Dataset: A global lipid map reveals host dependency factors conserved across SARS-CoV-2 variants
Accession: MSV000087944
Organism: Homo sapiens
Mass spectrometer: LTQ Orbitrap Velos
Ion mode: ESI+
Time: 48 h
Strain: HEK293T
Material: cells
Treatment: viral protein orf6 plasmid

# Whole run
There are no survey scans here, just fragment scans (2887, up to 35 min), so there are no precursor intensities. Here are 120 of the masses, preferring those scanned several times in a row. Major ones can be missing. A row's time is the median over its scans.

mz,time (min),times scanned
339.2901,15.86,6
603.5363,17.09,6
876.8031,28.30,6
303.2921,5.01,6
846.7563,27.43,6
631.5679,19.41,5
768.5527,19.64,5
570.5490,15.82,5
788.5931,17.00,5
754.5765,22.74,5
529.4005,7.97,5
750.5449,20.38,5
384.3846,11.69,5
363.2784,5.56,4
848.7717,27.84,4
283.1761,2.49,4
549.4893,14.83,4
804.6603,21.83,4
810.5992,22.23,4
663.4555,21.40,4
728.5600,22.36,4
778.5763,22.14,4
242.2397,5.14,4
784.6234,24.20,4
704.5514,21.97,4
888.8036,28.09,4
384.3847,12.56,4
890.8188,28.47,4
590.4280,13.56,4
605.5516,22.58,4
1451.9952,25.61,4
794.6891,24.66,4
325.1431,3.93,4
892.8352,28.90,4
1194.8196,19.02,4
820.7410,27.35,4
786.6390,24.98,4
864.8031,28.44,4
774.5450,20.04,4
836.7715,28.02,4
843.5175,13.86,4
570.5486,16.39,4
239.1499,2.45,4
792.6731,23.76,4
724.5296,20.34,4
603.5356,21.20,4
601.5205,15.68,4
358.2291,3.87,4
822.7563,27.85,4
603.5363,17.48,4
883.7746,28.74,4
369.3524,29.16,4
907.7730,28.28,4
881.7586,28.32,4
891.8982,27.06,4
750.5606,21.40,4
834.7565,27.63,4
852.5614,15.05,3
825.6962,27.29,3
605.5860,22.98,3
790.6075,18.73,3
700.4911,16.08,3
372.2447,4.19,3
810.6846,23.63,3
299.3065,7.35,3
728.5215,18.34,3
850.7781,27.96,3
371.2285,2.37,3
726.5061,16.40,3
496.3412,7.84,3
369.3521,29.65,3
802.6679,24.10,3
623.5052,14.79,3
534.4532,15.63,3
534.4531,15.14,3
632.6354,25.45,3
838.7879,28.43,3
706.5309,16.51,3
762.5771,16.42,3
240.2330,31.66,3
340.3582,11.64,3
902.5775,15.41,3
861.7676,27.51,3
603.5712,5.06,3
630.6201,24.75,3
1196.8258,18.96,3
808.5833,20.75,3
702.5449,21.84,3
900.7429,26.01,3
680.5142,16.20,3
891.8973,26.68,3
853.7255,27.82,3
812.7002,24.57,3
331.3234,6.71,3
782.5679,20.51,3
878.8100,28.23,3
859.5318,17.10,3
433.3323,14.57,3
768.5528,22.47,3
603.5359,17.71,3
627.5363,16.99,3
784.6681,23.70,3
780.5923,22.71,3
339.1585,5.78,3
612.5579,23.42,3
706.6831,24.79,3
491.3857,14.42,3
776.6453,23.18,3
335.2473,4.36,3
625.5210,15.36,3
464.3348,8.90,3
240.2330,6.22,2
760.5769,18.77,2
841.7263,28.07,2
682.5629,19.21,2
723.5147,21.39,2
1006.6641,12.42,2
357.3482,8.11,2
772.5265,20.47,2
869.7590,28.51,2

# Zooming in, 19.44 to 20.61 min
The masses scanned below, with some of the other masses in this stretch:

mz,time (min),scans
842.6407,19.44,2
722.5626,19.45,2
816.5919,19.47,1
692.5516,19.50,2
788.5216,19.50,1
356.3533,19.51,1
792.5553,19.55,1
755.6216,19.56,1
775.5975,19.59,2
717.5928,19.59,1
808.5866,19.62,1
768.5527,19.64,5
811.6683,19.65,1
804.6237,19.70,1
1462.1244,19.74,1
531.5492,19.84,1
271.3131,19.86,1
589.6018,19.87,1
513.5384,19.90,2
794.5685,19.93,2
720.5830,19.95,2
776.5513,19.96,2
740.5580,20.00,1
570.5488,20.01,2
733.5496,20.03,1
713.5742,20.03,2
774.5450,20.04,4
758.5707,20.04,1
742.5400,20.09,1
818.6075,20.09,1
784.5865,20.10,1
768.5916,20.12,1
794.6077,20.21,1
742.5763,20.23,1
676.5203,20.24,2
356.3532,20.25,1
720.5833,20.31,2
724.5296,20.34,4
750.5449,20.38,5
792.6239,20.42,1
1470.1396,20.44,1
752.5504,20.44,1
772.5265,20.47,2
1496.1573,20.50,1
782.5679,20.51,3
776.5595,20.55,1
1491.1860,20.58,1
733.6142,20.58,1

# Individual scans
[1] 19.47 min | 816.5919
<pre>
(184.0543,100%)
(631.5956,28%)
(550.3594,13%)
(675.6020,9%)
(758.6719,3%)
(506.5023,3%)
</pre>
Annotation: Best ion formula, uncertain: C48H83NO7P+. This scan alone may not settle the call. Much of the strong signal is not assigned to this ion.

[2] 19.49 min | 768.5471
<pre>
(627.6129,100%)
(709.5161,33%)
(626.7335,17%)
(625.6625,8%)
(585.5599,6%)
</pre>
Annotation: Best ion formula, uncertain: C43H77NO8P+. What was isolated is the M+2 isotope of that ion.

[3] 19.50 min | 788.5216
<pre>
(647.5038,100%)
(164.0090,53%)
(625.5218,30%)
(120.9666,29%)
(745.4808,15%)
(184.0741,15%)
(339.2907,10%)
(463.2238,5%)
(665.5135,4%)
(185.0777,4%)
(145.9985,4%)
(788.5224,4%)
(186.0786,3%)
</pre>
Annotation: Best ion formula, uncertain: C43H76NNaO8P+. Likely class: Glycerophospholipids.
Peak assignments: m/z 788.5224 C43H76NNaO8P+ precursor; m/z 745.4808 C41H71NaO8P+ (C2H5N lost); m/z 625.5218 C41H69O4+ (C2H7NNaO4P lost); m/z 339.2907 C21H39O3+; m/z 164.0090 C2H8NNaO4P+

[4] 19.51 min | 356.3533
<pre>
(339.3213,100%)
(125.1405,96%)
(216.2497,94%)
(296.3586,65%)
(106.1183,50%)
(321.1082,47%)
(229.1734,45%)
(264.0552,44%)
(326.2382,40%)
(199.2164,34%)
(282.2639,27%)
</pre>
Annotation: Best ion formula, uncertain: C22H46NO2+. Much of the strong signal is not assigned to this ion.

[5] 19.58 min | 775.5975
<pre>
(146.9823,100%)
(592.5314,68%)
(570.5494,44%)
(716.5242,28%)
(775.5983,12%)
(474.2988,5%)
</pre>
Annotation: The ion is C42H84N2O8P+. Likely class: Glycerophospholipids. This scan alone may not settle the call.
Peak assignments: m/z 775.5983 C42H84N2O8P+ precursor; m/z 716.5242 C39H75NO8P+ (C3H9N lost); m/z 592.5314 C37H70NO4+ (C5H14NO4P lost); m/z 474.2988 C24H45NO6P+

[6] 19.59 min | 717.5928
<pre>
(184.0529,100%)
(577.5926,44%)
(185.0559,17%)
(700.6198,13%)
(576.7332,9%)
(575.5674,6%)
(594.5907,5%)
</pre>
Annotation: Tentatively the lipid PE-Cer 38:1;O2 (C40H81N2O6P, [M+H]+).
Peak assignments: m/z 577.5926 C39H77O2+ (CH5N2O4P lost)

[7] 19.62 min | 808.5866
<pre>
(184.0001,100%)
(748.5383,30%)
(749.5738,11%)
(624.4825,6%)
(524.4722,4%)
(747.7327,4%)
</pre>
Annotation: Probably PC 38:5, C46H82NO8P, as [M+H]+.
Peak assignments: m/z 749.5738 C44H80NO6P+•; m/z 184.0001 C3H7NO6P+

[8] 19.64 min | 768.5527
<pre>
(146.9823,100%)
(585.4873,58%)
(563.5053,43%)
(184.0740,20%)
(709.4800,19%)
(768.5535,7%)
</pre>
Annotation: C41H80NNaO8P+; most likely C41H80NO8P as [M+Na]+. No structure assigned. Likely class: Glycerophospholipids.
Peak assignments: m/z 768.5535 C41H80NNaO8P+ precursor; m/z 709.4800 C38H71NaO8P+ (C3H9N lost); m/z 563.5053 C36H67O4+; m/z 146.9823 C2H5NaO4P+

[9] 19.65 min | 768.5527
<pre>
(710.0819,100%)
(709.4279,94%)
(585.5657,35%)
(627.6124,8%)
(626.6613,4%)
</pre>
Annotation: Best ion formula, uncertain: C41H80NNaO8P+. This scan alone may not settle the call. Much of the strong signal is not assigned to this ion.

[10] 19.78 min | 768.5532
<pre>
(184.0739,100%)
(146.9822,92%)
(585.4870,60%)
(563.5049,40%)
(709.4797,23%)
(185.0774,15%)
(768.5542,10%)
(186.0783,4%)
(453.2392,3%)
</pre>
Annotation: Best ion formula, uncertain: C41H80NNaO8P+. Likely class: Glycerophospholipids.
Peak assignments: m/z 768.5542 C41H80NNaO8P+ precursor; m/z 709.4797 C38H71NaO8P+ (C3H9N lost); m/z 146.9822 C2H5NaO4P+

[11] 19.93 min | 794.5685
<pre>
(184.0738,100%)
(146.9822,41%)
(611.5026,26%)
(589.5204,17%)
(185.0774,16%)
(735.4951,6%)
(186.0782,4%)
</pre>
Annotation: Best ion formula, uncertain: C43H82NNaO8P+. Likely class: Glycerophospholipids.
Peak assignments: m/z 735.4951 C40H73NaO8P+ (C3H9N lost); m/z 146.9822 C2H5NaO4P+

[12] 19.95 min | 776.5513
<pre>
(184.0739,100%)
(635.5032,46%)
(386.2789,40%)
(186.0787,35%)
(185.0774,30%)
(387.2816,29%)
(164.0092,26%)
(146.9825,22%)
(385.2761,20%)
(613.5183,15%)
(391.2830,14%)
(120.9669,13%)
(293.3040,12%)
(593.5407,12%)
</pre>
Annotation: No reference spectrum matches. Formula: undetermined.

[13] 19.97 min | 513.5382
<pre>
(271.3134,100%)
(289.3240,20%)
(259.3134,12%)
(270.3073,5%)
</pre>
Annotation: Reads as inorganic or metal-containing ion. This scan alone may not settle the call.

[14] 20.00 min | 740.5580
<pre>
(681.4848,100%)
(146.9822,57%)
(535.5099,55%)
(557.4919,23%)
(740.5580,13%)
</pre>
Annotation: Tentatively the lipid PC O-32:1 (C40H80NO7P, [M+Na]+).
Peak assignments: m/z 740.5580 C40H80NNaO7P+ precursor; m/z 681.4848 C37H71NaO7P+ (C3H9N lost); m/z 557.4919 C35H66NaO3+ (C5H14NO4P lost); m/z 535.5099 C35H67O3+; m/z 146.9822 C2H5NaO4P+

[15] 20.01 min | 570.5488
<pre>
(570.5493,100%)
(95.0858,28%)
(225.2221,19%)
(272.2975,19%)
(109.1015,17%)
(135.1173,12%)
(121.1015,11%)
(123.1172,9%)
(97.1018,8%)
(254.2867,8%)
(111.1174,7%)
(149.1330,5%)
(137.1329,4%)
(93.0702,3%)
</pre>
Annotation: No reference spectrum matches. Formula: undetermined. Fragments with one fitting formula: 149.1330 C11H17+, 137.1329 C10H17+, 135.1173 C10H15+, 123.1172 C9H15+, 121.1015 C9H13+, 111.1174 C8H15+, 109.1015 C8H13+, 97.1018 C7H13+, 95.0858 C7H11+, 93.0702 C7H9+.

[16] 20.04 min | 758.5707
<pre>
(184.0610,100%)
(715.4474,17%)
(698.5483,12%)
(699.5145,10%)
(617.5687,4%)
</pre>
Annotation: Tentatively the lipid PC 34:2 (C42H80NO8P, [M+H]+). This scan alone may not settle the call.
Peak assignments: m/z 698.5483 C40H77NO6P+ (C2H4O2 lost); m/z 184.0610 C8H10NO4+

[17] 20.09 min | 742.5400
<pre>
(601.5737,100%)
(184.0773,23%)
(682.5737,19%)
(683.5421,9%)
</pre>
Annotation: C41H77NO8P+; most likely C41H76NO8P as [M+H]+. No structure assigned.
Peak assignments: m/z 683.5421 C40H76O6P+ (CHNO2 lost)

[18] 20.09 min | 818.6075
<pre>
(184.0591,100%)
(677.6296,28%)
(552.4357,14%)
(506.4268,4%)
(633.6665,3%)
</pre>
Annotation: Best ion formula, uncertain: C48H85NO7P+. This scan alone may not settle the call.

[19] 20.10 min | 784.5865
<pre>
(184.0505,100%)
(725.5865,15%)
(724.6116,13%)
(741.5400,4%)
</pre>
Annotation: Best ion formula, uncertain: C44H83NO8P+. Likely class: Glycerophospholipids.
Peak assignments: m/z 725.5865 C43H82O6P+ (CHNO2 lost)

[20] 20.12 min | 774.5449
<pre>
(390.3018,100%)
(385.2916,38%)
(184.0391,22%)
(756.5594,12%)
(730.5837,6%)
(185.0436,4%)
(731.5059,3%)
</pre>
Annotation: Tentatively the lipid PE 40:6 (C45H78NO8P, [M+H-H2O]+). This scan alone may not settle the call.
Peak assignments: m/z 390.3018 C24H40NO3+; m/z 385.2916 C29H37+; m/z 184.0391 C11H6NO2+

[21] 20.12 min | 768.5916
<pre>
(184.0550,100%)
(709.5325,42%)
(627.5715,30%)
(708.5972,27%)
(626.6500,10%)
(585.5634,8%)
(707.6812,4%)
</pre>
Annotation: Best ion formula, uncertain: C44H83NO7P+. Much of the strong signal is not assigned to this ion.

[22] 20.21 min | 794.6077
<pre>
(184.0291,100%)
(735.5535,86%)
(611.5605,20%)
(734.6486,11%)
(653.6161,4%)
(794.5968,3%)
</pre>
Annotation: Tentatively the lipid PC 38:3 (C46H86NO8P, [M+H-H2O]+).

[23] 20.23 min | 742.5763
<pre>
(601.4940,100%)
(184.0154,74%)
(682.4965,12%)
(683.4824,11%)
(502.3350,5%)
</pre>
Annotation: Best ion formula, uncertain: C42H81NO7P+. This scan alone may not settle the call.

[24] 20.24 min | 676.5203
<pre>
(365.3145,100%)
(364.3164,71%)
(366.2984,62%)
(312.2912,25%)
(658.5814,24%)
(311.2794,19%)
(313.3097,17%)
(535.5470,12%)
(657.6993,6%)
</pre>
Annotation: Best ion formula, uncertain: C37H73NO7P+. What was isolated is the M+2 isotope of that ion.

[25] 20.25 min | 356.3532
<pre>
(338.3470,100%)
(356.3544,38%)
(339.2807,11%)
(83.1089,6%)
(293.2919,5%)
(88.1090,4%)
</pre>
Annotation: Best ion formula, uncertain: C22H46NO2+.

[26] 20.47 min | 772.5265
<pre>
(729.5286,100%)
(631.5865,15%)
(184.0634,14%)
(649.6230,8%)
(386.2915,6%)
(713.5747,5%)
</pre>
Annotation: Best ion formula, uncertain: C43H76NNaO7P+. This scan alone may not settle the call. Much of the strong signal is not assigned to this ion.

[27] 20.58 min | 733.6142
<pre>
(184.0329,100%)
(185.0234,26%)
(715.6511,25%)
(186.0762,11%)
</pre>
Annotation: Best ion formula, uncertain: C41H84N2O6P+. What was isolated is the M+2 isotope of that ion.

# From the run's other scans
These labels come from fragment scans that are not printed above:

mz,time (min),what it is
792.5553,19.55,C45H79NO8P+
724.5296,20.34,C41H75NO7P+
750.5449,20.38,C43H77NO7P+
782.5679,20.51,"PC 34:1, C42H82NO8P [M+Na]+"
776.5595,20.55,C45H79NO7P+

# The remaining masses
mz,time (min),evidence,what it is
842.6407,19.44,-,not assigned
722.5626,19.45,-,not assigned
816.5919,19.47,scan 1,tentatively C48H83NO7P+ (the spectrum may be mixed)
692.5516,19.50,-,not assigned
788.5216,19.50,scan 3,tentatively C43H76NNaO8P+
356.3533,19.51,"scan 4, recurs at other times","tentatively C22H46NO2+ (the spectrum may be mixed) (perhaps background, or a peak's tail)"
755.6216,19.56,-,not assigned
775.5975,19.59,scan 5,probably C42H84N2O8P+
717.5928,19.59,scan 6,"tentatively PE-Cer 38:1;O2, C40H81N2O6P [M+H]+"
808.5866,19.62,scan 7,"likely PC 38:5, C46H82NO8P [M+H]+"
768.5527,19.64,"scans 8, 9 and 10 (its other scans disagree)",probably C41H80NO8P [M+Na]+
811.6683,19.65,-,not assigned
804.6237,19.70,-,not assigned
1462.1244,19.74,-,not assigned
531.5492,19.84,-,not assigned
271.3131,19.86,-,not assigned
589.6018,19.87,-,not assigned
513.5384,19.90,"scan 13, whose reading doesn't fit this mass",not assigned
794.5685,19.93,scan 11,tentatively C43H82NNaO8P+
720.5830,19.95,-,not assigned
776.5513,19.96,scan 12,not assigned
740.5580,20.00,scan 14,"tentatively PC O-32:1, C40H80NO7P [M+Na]+"
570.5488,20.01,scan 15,not assigned
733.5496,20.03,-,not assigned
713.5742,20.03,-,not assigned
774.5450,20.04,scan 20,"tentatively PE 40:6, C45H78NO8P [M+H-H2O]+"
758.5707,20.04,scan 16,"tentatively PC 34:2, C42H80NO8P [M+H]+"
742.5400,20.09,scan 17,probably C41H76NO8P [M+H]+
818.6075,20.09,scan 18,tentatively C48H85NO7P+
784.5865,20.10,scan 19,tentatively C44H83NO8P+
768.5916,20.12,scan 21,tentatively C44H83NO7P+ (the spectrum may be mixed)
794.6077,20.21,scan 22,"tentatively PC 38:3, C46H86NO8P [M+H-H2O]+"
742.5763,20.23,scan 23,tentatively C42H81NO7P+
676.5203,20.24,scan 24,perhaps an isotope peak of C37H73NO7P+
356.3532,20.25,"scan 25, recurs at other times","tentatively C22H46NO2+ (perhaps background, or a peak's tail)"
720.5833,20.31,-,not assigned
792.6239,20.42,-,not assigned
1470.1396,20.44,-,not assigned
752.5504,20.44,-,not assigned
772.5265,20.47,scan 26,tentatively C43H76NNaO7P+ (the spectrum may be mixed)
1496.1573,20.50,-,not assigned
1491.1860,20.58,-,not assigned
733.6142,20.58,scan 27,perhaps an isotope peak of C41H84N2O6P+